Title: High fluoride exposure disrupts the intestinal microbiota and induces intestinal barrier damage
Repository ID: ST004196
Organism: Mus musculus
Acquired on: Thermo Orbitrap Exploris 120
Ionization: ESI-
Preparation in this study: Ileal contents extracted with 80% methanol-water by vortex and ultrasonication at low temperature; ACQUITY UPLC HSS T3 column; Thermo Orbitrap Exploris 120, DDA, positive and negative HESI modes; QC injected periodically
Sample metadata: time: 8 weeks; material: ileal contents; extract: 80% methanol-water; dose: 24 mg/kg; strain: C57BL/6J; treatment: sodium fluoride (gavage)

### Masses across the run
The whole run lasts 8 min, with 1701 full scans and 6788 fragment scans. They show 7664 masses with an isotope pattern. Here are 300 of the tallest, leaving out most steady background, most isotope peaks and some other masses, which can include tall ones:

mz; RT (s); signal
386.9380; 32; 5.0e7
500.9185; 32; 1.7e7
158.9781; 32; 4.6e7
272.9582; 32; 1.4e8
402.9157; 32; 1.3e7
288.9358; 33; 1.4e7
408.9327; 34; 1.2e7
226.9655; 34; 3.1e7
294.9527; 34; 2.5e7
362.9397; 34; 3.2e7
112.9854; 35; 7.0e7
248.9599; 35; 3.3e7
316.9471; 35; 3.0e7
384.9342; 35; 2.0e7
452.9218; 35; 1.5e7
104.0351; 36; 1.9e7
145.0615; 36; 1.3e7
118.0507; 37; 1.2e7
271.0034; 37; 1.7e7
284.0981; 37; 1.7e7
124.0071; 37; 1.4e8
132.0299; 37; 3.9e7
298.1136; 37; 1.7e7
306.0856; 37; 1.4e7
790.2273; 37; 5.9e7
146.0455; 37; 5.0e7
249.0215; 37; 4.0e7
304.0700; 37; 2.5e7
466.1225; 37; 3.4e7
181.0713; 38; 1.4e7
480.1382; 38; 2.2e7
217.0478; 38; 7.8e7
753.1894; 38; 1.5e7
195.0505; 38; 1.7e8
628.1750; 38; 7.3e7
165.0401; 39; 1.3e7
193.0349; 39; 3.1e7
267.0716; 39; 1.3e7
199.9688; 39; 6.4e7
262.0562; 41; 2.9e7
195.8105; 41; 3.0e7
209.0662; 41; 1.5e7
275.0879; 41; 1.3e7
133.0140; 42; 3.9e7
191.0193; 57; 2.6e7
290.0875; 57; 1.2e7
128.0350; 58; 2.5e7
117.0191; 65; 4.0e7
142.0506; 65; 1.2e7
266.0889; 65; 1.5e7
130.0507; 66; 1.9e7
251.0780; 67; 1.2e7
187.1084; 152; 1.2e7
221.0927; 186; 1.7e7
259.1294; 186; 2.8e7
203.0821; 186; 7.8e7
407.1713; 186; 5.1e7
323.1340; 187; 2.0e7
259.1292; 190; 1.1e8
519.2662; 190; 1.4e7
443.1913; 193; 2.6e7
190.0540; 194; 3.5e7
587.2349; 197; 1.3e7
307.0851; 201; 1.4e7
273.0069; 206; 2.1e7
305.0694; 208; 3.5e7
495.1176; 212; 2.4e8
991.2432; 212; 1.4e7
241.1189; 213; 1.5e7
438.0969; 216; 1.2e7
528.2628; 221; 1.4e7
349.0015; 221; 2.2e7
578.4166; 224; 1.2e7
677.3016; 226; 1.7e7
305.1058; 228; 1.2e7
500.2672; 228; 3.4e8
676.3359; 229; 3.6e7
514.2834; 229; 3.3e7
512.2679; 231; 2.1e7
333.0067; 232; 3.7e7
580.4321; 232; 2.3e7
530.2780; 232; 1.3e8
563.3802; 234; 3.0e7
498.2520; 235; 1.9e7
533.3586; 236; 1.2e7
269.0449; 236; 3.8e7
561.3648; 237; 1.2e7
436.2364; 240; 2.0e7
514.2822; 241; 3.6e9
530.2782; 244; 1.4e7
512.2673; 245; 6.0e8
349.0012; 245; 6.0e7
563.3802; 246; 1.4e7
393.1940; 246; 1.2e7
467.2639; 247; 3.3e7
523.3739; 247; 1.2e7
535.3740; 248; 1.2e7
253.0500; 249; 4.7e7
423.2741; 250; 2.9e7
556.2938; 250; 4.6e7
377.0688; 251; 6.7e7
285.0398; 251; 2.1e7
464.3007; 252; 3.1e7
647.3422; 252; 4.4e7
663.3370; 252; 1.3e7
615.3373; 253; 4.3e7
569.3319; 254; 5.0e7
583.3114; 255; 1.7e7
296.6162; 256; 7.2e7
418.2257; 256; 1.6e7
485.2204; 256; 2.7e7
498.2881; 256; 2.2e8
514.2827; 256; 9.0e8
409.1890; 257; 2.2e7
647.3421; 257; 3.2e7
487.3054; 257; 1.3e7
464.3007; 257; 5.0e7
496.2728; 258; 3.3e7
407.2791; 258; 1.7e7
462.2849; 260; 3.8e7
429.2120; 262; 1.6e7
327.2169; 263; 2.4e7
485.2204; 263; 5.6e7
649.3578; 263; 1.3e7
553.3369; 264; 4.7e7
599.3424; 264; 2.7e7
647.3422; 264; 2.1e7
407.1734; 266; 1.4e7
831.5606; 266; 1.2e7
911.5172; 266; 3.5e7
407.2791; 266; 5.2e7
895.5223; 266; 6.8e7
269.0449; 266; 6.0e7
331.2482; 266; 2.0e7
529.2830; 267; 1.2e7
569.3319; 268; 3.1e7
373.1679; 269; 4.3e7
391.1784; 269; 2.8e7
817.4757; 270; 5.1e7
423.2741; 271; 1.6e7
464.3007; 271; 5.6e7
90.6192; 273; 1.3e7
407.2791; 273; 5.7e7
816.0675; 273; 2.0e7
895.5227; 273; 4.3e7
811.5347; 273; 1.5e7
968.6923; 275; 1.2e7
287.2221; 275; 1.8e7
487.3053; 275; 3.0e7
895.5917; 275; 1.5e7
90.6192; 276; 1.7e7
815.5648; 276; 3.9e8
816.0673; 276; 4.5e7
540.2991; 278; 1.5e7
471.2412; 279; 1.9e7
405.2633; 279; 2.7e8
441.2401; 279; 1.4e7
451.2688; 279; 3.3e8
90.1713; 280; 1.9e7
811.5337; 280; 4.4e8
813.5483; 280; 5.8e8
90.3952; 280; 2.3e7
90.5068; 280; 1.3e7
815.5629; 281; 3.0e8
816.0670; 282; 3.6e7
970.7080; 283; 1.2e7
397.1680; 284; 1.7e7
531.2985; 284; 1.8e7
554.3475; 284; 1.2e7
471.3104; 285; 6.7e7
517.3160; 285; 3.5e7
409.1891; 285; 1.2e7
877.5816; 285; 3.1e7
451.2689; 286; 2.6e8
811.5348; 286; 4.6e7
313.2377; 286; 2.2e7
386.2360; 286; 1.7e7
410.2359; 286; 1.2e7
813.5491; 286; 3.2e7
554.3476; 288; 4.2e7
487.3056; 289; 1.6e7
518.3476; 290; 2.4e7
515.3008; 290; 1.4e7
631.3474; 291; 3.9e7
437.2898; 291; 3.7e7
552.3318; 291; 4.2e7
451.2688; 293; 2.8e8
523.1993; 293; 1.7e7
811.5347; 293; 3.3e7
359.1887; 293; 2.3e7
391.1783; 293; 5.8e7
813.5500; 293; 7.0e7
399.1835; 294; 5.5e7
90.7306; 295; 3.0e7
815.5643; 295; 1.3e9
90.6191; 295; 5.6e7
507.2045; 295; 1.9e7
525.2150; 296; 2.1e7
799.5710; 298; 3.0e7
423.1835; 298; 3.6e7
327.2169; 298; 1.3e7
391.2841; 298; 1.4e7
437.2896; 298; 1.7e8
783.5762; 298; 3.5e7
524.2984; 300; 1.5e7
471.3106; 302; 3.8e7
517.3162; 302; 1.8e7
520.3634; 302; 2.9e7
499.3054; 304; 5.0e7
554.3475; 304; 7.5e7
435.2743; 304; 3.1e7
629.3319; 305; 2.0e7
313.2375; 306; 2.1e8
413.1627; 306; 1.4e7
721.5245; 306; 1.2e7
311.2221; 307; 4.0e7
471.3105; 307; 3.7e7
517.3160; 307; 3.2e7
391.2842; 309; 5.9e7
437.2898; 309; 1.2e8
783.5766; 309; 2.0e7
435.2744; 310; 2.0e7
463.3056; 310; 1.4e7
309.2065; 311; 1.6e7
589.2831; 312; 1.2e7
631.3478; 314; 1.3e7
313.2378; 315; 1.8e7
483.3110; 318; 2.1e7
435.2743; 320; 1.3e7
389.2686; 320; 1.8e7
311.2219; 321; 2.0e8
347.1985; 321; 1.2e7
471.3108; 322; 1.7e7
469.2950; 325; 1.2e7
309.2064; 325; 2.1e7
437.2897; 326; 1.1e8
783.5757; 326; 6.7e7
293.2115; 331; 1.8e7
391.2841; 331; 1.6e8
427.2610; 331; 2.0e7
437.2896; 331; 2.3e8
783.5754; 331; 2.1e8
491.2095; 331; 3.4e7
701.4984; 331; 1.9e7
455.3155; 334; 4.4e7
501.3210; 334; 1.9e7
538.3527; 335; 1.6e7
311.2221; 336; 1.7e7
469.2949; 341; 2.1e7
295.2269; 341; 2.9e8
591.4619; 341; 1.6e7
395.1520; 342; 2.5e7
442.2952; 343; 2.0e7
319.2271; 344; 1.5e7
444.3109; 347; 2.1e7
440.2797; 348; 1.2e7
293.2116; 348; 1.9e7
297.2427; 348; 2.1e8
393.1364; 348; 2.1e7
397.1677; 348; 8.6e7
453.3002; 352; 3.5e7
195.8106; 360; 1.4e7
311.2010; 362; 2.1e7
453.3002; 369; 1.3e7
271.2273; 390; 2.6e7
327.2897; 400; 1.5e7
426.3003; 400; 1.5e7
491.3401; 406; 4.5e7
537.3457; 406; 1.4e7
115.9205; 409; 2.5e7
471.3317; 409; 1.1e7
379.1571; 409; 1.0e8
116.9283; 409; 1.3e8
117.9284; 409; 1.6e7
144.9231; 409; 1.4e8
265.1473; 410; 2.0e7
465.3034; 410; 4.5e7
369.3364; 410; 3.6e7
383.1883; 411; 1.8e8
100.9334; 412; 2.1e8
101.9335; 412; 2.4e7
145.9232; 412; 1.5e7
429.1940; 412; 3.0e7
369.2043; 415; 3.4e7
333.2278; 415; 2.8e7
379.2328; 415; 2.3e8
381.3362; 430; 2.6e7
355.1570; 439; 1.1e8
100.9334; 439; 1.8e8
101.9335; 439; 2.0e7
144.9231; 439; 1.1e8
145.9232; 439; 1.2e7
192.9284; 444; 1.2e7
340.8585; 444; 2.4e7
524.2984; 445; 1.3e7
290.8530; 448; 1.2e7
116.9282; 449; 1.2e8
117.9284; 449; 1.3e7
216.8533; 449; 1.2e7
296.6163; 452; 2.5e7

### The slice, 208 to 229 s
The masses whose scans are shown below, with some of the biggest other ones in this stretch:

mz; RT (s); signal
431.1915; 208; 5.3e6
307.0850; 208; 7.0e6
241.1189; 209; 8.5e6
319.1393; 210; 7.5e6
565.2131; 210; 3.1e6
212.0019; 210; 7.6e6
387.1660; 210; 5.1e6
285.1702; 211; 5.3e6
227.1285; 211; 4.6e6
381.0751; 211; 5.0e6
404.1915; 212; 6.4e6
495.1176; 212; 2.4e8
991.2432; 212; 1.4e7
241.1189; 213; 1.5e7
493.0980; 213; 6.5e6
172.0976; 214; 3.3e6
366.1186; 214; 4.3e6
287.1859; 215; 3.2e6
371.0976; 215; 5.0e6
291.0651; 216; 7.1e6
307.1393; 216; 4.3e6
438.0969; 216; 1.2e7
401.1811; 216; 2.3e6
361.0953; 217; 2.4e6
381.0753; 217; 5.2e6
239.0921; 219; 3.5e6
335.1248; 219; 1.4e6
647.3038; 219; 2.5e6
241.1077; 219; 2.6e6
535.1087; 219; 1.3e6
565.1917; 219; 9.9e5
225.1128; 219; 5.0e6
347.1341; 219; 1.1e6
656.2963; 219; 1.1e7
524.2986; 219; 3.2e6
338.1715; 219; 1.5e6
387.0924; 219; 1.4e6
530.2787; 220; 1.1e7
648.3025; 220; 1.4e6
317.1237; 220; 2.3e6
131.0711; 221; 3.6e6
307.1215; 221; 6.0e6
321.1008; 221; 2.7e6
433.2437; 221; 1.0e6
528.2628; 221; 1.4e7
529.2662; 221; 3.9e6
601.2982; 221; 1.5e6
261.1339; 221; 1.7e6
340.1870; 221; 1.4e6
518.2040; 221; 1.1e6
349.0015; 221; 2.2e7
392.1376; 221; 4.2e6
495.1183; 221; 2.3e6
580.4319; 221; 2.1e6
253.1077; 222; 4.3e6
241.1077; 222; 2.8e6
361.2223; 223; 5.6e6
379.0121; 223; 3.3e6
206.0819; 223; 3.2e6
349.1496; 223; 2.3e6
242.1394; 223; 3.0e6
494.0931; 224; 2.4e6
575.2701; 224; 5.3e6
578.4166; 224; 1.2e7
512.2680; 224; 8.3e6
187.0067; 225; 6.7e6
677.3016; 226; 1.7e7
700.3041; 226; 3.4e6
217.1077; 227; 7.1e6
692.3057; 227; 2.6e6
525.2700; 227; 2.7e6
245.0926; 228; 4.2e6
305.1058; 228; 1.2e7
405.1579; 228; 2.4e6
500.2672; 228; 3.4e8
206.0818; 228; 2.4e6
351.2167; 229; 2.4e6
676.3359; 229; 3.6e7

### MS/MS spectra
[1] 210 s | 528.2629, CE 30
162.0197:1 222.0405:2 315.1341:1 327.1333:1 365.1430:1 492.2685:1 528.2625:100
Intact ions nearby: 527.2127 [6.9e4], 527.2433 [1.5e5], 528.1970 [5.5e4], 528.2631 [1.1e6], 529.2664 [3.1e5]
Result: Formula only (level 4): C24H37F2N5O6, [M-H]-.
Peak assignments:
- m/z 315.1341 C17H19N2O4-
- m/z 327.1333 C13H18FN5O4-•
- m/z 365.1430 C17H19F2N4O3-
- m/z 528.2625 C24H36F2N5O6- (precursor)

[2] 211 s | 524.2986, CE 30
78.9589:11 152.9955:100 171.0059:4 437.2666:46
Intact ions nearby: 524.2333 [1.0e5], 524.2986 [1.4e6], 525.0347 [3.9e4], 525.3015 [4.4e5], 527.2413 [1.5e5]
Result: [M-H]- of LPS 18:0, C24H48NO9P; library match, given at the level the spectrum supports.
Peak assignments:
- m/z 78.9589 O3P-
- m/z 152.9955 C3H6O5P-
- m/z 171.0059 C3H8O6P-
- m/z 437.2666 C21H42O7P- (loss of C3H5NO2)

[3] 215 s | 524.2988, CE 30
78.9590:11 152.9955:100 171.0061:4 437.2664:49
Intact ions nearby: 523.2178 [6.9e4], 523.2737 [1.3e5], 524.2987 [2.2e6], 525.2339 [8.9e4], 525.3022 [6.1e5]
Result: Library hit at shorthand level: LPS 18:0 | C24H48NO9P | [M-H]-.
Peak assignments:
- m/z 78.9590 O3P-
- m/z 152.9955 C3H6O5P-
- m/z 171.0061 C3H8O6P-
- m/z 437.2664 C21H42O7P- (loss of C3H5NO2)

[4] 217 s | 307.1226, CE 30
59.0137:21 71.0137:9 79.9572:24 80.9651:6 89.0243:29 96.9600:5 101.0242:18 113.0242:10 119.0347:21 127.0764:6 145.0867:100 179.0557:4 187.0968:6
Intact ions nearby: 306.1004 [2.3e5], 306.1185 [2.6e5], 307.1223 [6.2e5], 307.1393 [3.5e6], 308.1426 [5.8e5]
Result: Ion formula probably C13H23O6S-. A better scan would help confirm this. The spectrum may be mixed.
Peak assignments:
- m/z 59.0137 C2H3O2-
- m/z 71.0137 C3H3O2-
- m/z 80.9651 HO3S-
- m/z 89.0243 C3H5O3-
- m/z 96.9600 HO4S-
- m/z 101.0242 C4H5O3-
- m/z 113.0242 C5H5O3-
- m/z 119.0347 C4H7O4-
- m/z 127.0764 C7H11O2-
- m/z 145.0867 C7H13O3-
- m/z 179.0557 C6H11O6-
- m/z 187.0968 C9H15O4-

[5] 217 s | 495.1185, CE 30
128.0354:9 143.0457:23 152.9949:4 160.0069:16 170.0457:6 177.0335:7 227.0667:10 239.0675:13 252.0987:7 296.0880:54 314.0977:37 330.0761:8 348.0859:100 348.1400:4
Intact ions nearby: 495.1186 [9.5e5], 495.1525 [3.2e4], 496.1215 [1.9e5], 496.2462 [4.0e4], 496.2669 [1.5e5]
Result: Fragments with one fitting formula: 170.0457 C7H8NO4-, 143.0457 C5H7N2O3-, 128.0354 C5H6NO3-.

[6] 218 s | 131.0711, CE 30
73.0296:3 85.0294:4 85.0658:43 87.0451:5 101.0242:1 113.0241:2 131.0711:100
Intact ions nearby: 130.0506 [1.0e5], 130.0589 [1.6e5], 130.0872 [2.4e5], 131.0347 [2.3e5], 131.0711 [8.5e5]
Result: Ion formula C6H11O3-; adduct and structure open.
Peak assignments:
- m/z 73.0296 C3H5O2- (loss of C3H6O)
- m/z 85.0294 C4H5O2- (loss of C2H6O)
- m/z 85.0658 C5H9O- (loss of CH2O2)
- m/z 87.0451 C4H7O2- (loss of C2H4O)
- m/z 131.0711 C6H11O3- (precursor)

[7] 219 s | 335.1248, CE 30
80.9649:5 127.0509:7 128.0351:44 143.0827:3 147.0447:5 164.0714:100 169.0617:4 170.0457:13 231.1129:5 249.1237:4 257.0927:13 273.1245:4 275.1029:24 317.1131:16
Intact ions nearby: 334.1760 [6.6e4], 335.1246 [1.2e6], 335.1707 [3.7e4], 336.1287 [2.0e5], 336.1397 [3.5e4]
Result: Ion formula C16H19N2O6-; adduct and structure open.
Peak assignments:
- m/z 127.0509 C5H7N2O2-
- m/z 128.0351 C5H6NO3-
- m/z 147.0447 C9H7O2-
- m/z 164.0714 C9H10NO2-
- m/z 169.0617 C7H9N2O3-
- m/z 170.0457 C7H8NO4-
- m/z 231.1129 C13H15N2O2-
- m/z 257.0927 C14H13N2O3- (loss of C2H6O3)
- m/z 273.1245 C15H17N2O3- (loss of CH2O3)
- m/z 275.1029 C14H15N2O4- (loss of C2H4O2)
- m/z 317.1131 C16H17N2O5- (loss of H2O)

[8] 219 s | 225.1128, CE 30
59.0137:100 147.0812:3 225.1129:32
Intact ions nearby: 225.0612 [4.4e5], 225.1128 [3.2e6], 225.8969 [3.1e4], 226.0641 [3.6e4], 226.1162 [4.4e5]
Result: Ion formula C12H17O4-; adduct and structure open.
Peak assignments:
- m/z 59.0137 C2H3O2-
- m/z 225.1129 C12H17O4- (precursor)

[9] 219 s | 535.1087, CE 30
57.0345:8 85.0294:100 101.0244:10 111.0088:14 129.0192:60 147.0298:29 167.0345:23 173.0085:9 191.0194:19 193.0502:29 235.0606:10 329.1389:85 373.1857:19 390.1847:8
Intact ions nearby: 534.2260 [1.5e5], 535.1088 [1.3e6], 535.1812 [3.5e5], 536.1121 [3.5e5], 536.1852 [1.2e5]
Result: C24H23O14-; most likely C24H24O14 as [M-H]-. No structure assigned. Class: Organooxygen compounds.
Peak assignments:
- m/z 57.0345 C3H5O-
- m/z 85.0294 C4H5O2-
- m/z 101.0244 C4H5O3-
- m/z 111.0088 C5H3O3-
- m/z 129.0192 C5H5O4-
- m/z 147.0298 C5H7O5-
- m/z 167.0345 C8H7O4-
- m/z 173.0085 C6H5O6-
- m/z 191.0194 C6H7O7-
- m/z 193.0502 C10H9O4-
- m/z 235.0606 C12H11O5-
Possible structures for C24H24O14 [M-H]- (probability):
- COc1cc(C=CC(=O)OC(C(=O)O)C(O)C(O)C(OC(=O)c2ccc(O)c(OC)c2)C(=O)O)ccc1O (in silico) 0.06
- COc1cc(C=CC(=O)OC(C(O)C(=O)O)C(O)C(OC(=O)c2ccc(O)c(OC)c2)C(=O)O)ccc1O (in silico) 0.03
- COc1cc(C=CC(=O)OC(C(=O)O)C(O)C(OC(=O)c2ccc(O)c(OC)c2)C(O)C(=O)O)ccc1O (in silico) 0.03
- not listed 0.88

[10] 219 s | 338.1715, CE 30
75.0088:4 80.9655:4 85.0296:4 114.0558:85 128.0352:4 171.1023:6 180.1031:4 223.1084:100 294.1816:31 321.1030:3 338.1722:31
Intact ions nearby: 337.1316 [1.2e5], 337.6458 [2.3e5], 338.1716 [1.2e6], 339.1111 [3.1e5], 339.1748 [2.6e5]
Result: Ion formula C16H24N3O5-; adduct and structure open. Class: Polypeptides.
Peak assignments:
- m/z 75.0088 C2H3O3-
- m/z 114.0558 C5H8NO2-
- m/z 128.0352 C5H6NO3-
- m/z 171.1023 C9H15O3-
- m/z 180.1031 C10H14NO2-
- m/z 223.1084 C11H15N2O3-
- m/z 294.1816 C15H24N3O3- (loss of CO2)
- m/z 338.1722 C16H24N3O5- (precursor)

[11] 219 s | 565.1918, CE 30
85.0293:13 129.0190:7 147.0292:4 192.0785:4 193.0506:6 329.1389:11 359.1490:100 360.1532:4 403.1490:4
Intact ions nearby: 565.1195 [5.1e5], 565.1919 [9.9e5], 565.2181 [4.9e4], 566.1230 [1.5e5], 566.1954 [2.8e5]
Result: Ion formula C27H33O13-; adduct and structure open.
Peak assignments:
- m/z 85.0293 C4H5O2-
- m/z 129.0190 C5H5O4-
- m/z 193.0506 C10H9O4-
- m/z 329.1389 C19H21O5-
- m/z 359.1490 C20H23O6-

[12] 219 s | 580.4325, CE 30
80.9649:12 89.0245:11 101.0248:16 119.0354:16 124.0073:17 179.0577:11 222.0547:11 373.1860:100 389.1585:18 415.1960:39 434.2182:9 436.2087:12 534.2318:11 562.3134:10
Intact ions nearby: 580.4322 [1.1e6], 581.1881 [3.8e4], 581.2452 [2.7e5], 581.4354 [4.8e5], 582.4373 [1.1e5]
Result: Fragments with one fitting formula: 89.0245 C3H5O3-.

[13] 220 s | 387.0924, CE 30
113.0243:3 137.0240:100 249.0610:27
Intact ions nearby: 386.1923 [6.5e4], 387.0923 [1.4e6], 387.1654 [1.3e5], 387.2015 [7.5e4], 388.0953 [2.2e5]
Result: Ion formula C16H19O11-; adduct and structure open. Class: Organooxygen compounds.
Peak assignments:
- m/z 137.0240 C7H5O3-
- m/z 249.0610 C9H13O8-

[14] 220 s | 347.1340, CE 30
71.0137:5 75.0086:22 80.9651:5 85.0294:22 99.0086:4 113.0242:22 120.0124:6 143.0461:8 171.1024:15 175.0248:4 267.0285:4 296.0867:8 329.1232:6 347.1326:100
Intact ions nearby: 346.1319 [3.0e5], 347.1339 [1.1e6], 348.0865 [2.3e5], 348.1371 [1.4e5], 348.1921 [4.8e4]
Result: Ion formula C15H23O9-; adduct and structure open.
Peak assignments:
- m/z 71.0137 C3H3O2-
- m/z 75.0086 C2H3O3-
- m/z 85.0294 C4H5O2-
- m/z 99.0086 C4H3O3-
- m/z 113.0242 C5H5O3-
- m/z 171.1024 C9H15O3-
- m/z 175.0248 C6H7O6-
- m/z 329.1232 C15H21O8- (loss of H2O)
- m/z 347.1326 C15H23O9- (precursor)

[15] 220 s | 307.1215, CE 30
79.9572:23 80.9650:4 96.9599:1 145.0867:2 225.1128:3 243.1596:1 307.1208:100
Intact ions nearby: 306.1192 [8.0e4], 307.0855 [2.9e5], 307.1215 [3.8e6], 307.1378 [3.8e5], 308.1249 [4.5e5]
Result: C13H23O6S-; most likely C13H24O6S as [M-H]-. No structure assigned.
Peak assignments:
- m/z 80.9650 HO3S-
- m/z 145.0867 C7H13O3-
- m/z 225.1128 C12H17O4-
- m/z 243.1596 C13H23O4- (loss of O2S)
- m/z 307.1208 C13H23O6S- (precursor)

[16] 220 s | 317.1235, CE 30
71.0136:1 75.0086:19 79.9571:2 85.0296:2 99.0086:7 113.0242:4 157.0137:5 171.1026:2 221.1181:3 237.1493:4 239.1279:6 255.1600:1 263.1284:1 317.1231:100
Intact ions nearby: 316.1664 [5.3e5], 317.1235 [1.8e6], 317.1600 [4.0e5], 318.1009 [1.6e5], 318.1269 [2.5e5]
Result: C14H21O8-; most likely C14H22O8 as [M-H]-. No structure assigned.
Peak assignments:
- m/z 71.0136 C3H3O2-
- m/z 75.0086 C2H3O3-
- m/z 85.0296 C4H5O2-
- m/z 99.0086 C4H3O3-
- m/z 113.0242 C5H5O3-
- m/z 157.0137 C6H5O5-
- m/z 171.1026 C9H15O3-
- m/z 221.1181 C13H17O3- (loss of CH4O5)
- m/z 239.1279 C13H19O4- (loss of CH2O4)
- m/z 317.1231 C14H21O8- (precursor)

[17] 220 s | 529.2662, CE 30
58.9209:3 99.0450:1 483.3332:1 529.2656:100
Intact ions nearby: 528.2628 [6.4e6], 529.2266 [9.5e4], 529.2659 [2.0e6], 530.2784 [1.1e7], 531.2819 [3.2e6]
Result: Ion formula probably C26H41O11-. This ion alone may not settle the call.

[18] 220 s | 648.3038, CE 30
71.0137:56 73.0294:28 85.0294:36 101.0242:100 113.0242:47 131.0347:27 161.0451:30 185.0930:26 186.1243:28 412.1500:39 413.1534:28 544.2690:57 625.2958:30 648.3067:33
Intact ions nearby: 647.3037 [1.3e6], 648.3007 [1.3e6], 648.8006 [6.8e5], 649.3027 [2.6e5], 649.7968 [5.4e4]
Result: Fragments with one fitting formula: 161.0451 C6H9O5-, 131.0347 C5H7O4-, 113.0242 C5H5O3-, 101.0242 C4H5O3-, 85.0294 C4H5O2-, 73.0294 C3H5O2-, 71.0137 C3H3O2-. Possible markers: 161.0451 (hexose fragment), 113.0242 (hexuronic acid or hexose fragment).

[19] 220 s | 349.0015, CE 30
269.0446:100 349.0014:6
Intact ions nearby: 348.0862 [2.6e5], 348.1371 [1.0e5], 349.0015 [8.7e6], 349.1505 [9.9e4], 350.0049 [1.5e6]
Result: C15H9O8S-; most likely C15H10O8S as [M-H]-. No structure assigned.
Peak assignments:
- m/z 269.0446 C15H9O5- (loss of SO3)
- m/z 349.0014 C15H9O8S- (precursor)

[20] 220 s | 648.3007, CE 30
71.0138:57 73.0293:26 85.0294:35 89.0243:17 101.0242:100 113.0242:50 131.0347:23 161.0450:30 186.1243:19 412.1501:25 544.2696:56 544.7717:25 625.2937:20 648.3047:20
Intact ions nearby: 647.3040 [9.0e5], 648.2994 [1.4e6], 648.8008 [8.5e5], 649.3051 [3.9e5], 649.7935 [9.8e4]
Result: Fragments with one fitting formula: 161.0450 C6H9O5-, 131.0347 C5H7O4-, 113.0242 C5H5O3-, 101.0242 C4H5O3-, 89.0243 C3H5O3-, 85.0294 C4H5O2-, 73.0293 C3H5O2-, 71.0138 C3H3O2-. Possible markers: 161.0450 (hexose fragment), 113.0242 (hexuronic acid or hexose fragment), 89.0243 (lactate).

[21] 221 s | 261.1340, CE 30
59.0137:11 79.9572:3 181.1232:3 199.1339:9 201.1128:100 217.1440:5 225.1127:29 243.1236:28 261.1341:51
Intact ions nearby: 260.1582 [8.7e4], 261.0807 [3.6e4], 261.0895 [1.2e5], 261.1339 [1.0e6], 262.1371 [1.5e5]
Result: Ion formula C12H21O6-; adduct and structure open.
Peak assignments:
- m/z 59.0137 C2H3O2-
- m/z 199.1339 C11H19O3- (loss of CH2O3)
- m/z 201.1128 C10H17O4- (loss of C2H4O2)
- m/z 217.1440 C11H21O4- (loss of CO2)
- m/z 225.1127 C12H17O4- (loss of 2 H2O)
- m/z 243.1236 C12H19O5- (loss of H2O)
- m/z 261.1341 C12H21O6- (precursor)

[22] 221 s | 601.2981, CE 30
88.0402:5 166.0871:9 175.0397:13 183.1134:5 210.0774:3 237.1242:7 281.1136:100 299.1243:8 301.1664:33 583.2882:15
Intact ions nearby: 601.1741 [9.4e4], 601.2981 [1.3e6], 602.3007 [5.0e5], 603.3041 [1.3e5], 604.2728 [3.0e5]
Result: Losses from the precursor: H2O to 583.2882. Fragments with one fitting formula: 166.0871 C9H12NO2-, 88.0402 C3H6NO2-.

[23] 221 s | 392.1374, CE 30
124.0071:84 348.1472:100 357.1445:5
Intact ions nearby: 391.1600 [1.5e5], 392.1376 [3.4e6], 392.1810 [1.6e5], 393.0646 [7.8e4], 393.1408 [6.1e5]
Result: Ion formula probably C16H26NO8S-.
Peak assignments:
- m/z 124.0071 C2H6NO3S-
- m/z 348.1472 C15H26NO6S- (loss of CO2)

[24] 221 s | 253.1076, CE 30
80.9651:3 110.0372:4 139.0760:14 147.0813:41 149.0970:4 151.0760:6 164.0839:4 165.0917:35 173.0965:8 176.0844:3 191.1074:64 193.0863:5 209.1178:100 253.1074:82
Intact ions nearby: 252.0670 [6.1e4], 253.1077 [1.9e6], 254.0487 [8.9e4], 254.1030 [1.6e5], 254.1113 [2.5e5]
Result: C13H17O5-; most likely C13H18O5 as [M-H]-. No structure assigned.
Peak assignments:
- m/z 139.0760 C8H11O2-
- m/z 147.0813 C10H11O-
- m/z 151.0760 C9H11O2-
- m/z 165.0917 C10H13O2- (loss of C3H4O3)
- m/z 173.0965 C12H13O- (loss of CH4O4)
- m/z 191.1074 C12H15O2- (loss of CH2O3)
- m/z 193.0863 C11H13O3- (loss of C2H4O2)
- m/z 209.1178 C12H17O3- (loss of CO2)
- m/z 253.1074 C13H17O5- (precursor)

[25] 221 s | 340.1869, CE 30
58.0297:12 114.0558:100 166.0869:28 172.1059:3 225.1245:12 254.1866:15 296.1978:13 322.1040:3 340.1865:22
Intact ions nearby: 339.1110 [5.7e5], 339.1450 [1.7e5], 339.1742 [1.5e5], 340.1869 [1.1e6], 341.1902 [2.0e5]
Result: C16H26N3O5-; most likely C16H27N3O5 as [M-H]-. No structure assigned.
Peak assignments:
- m/z 58.0297 C2H4NO-
- m/z 114.0558 C5H8NO2-
- m/z 166.0869 C9H12NO2-
- m/z 225.1245 C11H17N2O3-
- m/z 254.1866 C13H24N3O2- (loss of C3H2O3)
- m/z 296.1978 C15H26N3O3- (loss of CO2)
- m/z 340.1865 C16H26N3O5- (precursor)
Possible structures for C16H27N3O5 [M-H]- (probability):
- CC(=O)NC(C)C(=O)NC(CC(C)C)C(=O)N1CCCC1C(=O)O (in silico) 0.11
- not listed 0.89

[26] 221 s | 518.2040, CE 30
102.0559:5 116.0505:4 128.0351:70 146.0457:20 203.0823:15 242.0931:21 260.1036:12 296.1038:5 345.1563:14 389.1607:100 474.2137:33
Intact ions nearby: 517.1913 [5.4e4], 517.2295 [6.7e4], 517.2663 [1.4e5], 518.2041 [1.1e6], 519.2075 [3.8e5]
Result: Ion formula probably C27H28N5O6-.
Peak assignments:
- m/z 102.0559 C4H8NO2-
- m/z 128.0351 C5H6NO3-
- m/z 146.0457 C5H8NO4-
- m/z 203.0823 C11H11N2O2-
- m/z 242.0931 C13H12N3O2-
- m/z 260.1036 C13H14N3O3-
- m/z 296.1038 C16H14N3O3-
- m/z 345.1563 C17H21N4O4-
- m/z 389.1607 C22H21N4O3-
- m/z 474.2137 C26H28N5O4- (loss of CO2)

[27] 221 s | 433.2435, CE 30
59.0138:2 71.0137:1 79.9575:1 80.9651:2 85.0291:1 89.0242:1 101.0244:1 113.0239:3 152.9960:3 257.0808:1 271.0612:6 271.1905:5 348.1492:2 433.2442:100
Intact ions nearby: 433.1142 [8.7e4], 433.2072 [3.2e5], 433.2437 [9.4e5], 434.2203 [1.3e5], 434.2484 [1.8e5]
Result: Losses from the precursor: C6H10O5 to 271.1905. Fragments with one fitting formula: 113.0239 C5H5O3-, 101.0244 C4H5O3-, 89.0242 C3H5O3-, 85.0291 C4H5O2-, 71.0137 C3H3O2-, 59.0138 C2H3O2-. Possible markers: 113.0239 (hexuronic acid or hexose fragment), 89.0242 (lactate).

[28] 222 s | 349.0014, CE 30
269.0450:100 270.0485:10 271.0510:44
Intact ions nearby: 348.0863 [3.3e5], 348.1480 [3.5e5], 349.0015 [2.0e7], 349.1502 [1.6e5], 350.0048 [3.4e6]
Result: C15H9O8S-; most likely C15H10O8S as [M-H]-. No structure assigned.
Peak assignments:
- m/z 269.0450 C15H9O5- (loss of SO3)

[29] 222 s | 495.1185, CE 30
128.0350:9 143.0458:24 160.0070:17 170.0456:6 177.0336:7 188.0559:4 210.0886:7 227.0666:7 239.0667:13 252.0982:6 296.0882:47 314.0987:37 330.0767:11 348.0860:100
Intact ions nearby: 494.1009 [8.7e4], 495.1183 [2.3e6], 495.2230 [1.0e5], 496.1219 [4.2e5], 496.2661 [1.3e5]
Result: Formula candidates: C20H23N4O9S- 0.15. Fragments with one fitting formula: 170.0456 C7H8NO4-, 143.0458 C5H7N2O3-, 128.0350 C5H6NO3-.

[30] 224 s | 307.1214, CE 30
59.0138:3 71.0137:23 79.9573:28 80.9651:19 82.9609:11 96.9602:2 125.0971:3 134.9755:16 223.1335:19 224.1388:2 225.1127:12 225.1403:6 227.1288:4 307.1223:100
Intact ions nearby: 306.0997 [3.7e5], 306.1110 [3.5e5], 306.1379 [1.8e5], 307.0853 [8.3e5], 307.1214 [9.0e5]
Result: C13H23O6S-; most likely C13H24O6S as [M-H]-. No structure assigned. A better scan would help confirm this. The spectrum may be mixed.
Peak assignments:
- m/z 59.0138 C2H3O2-
- m/z 71.0137 C3H3O2-
- m/z 80.9651 HO3S-
- m/z 96.9602 HO4S-
- m/z 125.0971 C8H13O-
- m/z 134.9755 C3H3O4S-
- m/z 223.1335 C13H19O3-
- m/z 225.1127 C12H17O4-
- m/z 227.1288 C12H19O4- (loss of CH4O2S)
- m/z 307.1223 C13H23O6S- (precursor)

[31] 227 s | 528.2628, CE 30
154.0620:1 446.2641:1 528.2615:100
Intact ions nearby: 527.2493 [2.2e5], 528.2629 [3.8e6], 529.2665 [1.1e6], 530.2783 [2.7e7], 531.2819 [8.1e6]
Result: Ion formula probably C26H42NO8S-. A better scan would help confirm this.

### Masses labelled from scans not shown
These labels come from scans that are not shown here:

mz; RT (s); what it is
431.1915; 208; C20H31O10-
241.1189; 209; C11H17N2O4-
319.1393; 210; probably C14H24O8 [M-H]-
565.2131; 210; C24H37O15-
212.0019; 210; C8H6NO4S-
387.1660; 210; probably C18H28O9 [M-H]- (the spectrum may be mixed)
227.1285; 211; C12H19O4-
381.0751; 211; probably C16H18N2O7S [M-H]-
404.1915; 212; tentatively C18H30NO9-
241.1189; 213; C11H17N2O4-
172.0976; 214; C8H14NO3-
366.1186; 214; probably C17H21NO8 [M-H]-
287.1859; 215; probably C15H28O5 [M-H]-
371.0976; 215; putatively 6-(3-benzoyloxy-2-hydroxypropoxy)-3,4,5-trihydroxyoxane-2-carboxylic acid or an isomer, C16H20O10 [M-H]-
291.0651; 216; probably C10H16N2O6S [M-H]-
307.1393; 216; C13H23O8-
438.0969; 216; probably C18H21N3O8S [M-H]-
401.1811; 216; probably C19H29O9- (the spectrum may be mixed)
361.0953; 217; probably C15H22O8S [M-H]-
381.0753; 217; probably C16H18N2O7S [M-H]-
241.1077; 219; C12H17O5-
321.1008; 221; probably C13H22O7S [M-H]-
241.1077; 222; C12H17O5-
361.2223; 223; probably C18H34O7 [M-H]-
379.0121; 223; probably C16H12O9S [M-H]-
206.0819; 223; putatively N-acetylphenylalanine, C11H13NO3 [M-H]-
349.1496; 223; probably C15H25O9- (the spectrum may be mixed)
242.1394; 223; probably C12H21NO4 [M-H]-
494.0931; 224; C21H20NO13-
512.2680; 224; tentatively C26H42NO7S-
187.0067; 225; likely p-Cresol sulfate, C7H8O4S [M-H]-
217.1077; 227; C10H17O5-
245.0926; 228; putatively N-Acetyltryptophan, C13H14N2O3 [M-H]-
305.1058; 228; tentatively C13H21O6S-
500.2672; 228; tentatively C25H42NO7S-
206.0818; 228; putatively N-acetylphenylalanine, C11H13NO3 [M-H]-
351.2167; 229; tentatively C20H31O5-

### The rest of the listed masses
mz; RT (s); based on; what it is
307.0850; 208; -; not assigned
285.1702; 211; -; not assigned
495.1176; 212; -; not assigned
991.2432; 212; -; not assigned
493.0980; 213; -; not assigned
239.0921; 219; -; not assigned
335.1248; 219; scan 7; C16H19N2O6-
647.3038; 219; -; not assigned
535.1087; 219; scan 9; probably C24H24O14 [M-H]-
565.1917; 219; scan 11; C27H33O13-
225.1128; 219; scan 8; C12H17O4-
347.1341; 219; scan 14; C15H23O9-
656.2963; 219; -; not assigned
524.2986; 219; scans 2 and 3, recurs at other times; putatively LPS 18:0, C24H48NO9P [M-H]- (perhaps background, or a peak's tail)
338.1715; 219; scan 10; C16H24N3O5-
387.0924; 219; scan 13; C16H19O11-
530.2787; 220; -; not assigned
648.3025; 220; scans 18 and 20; not assigned
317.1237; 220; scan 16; probably C14H22O8 [M-H]-
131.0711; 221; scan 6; C6H11O3-
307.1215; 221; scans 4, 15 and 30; probably C13H24O6S [M-H]-
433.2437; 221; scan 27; not assigned
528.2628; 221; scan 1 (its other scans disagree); probably C24H37F2N5O6 [M-H]-
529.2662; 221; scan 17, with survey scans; probably an isotope peak of 528.2628, and not the ion that its scan alone suggests
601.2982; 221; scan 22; not assigned
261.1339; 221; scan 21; C12H21O6-
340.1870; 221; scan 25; probably C16H27N3O5 [M-H]-
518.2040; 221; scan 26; tentatively C27H28N5O6-
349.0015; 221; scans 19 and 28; probably C15H10O8S [M-H]-
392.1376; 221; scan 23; tentatively C16H26NO8S-
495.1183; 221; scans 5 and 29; not assigned
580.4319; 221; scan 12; not assigned
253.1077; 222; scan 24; probably C13H18O5 [M-H]-
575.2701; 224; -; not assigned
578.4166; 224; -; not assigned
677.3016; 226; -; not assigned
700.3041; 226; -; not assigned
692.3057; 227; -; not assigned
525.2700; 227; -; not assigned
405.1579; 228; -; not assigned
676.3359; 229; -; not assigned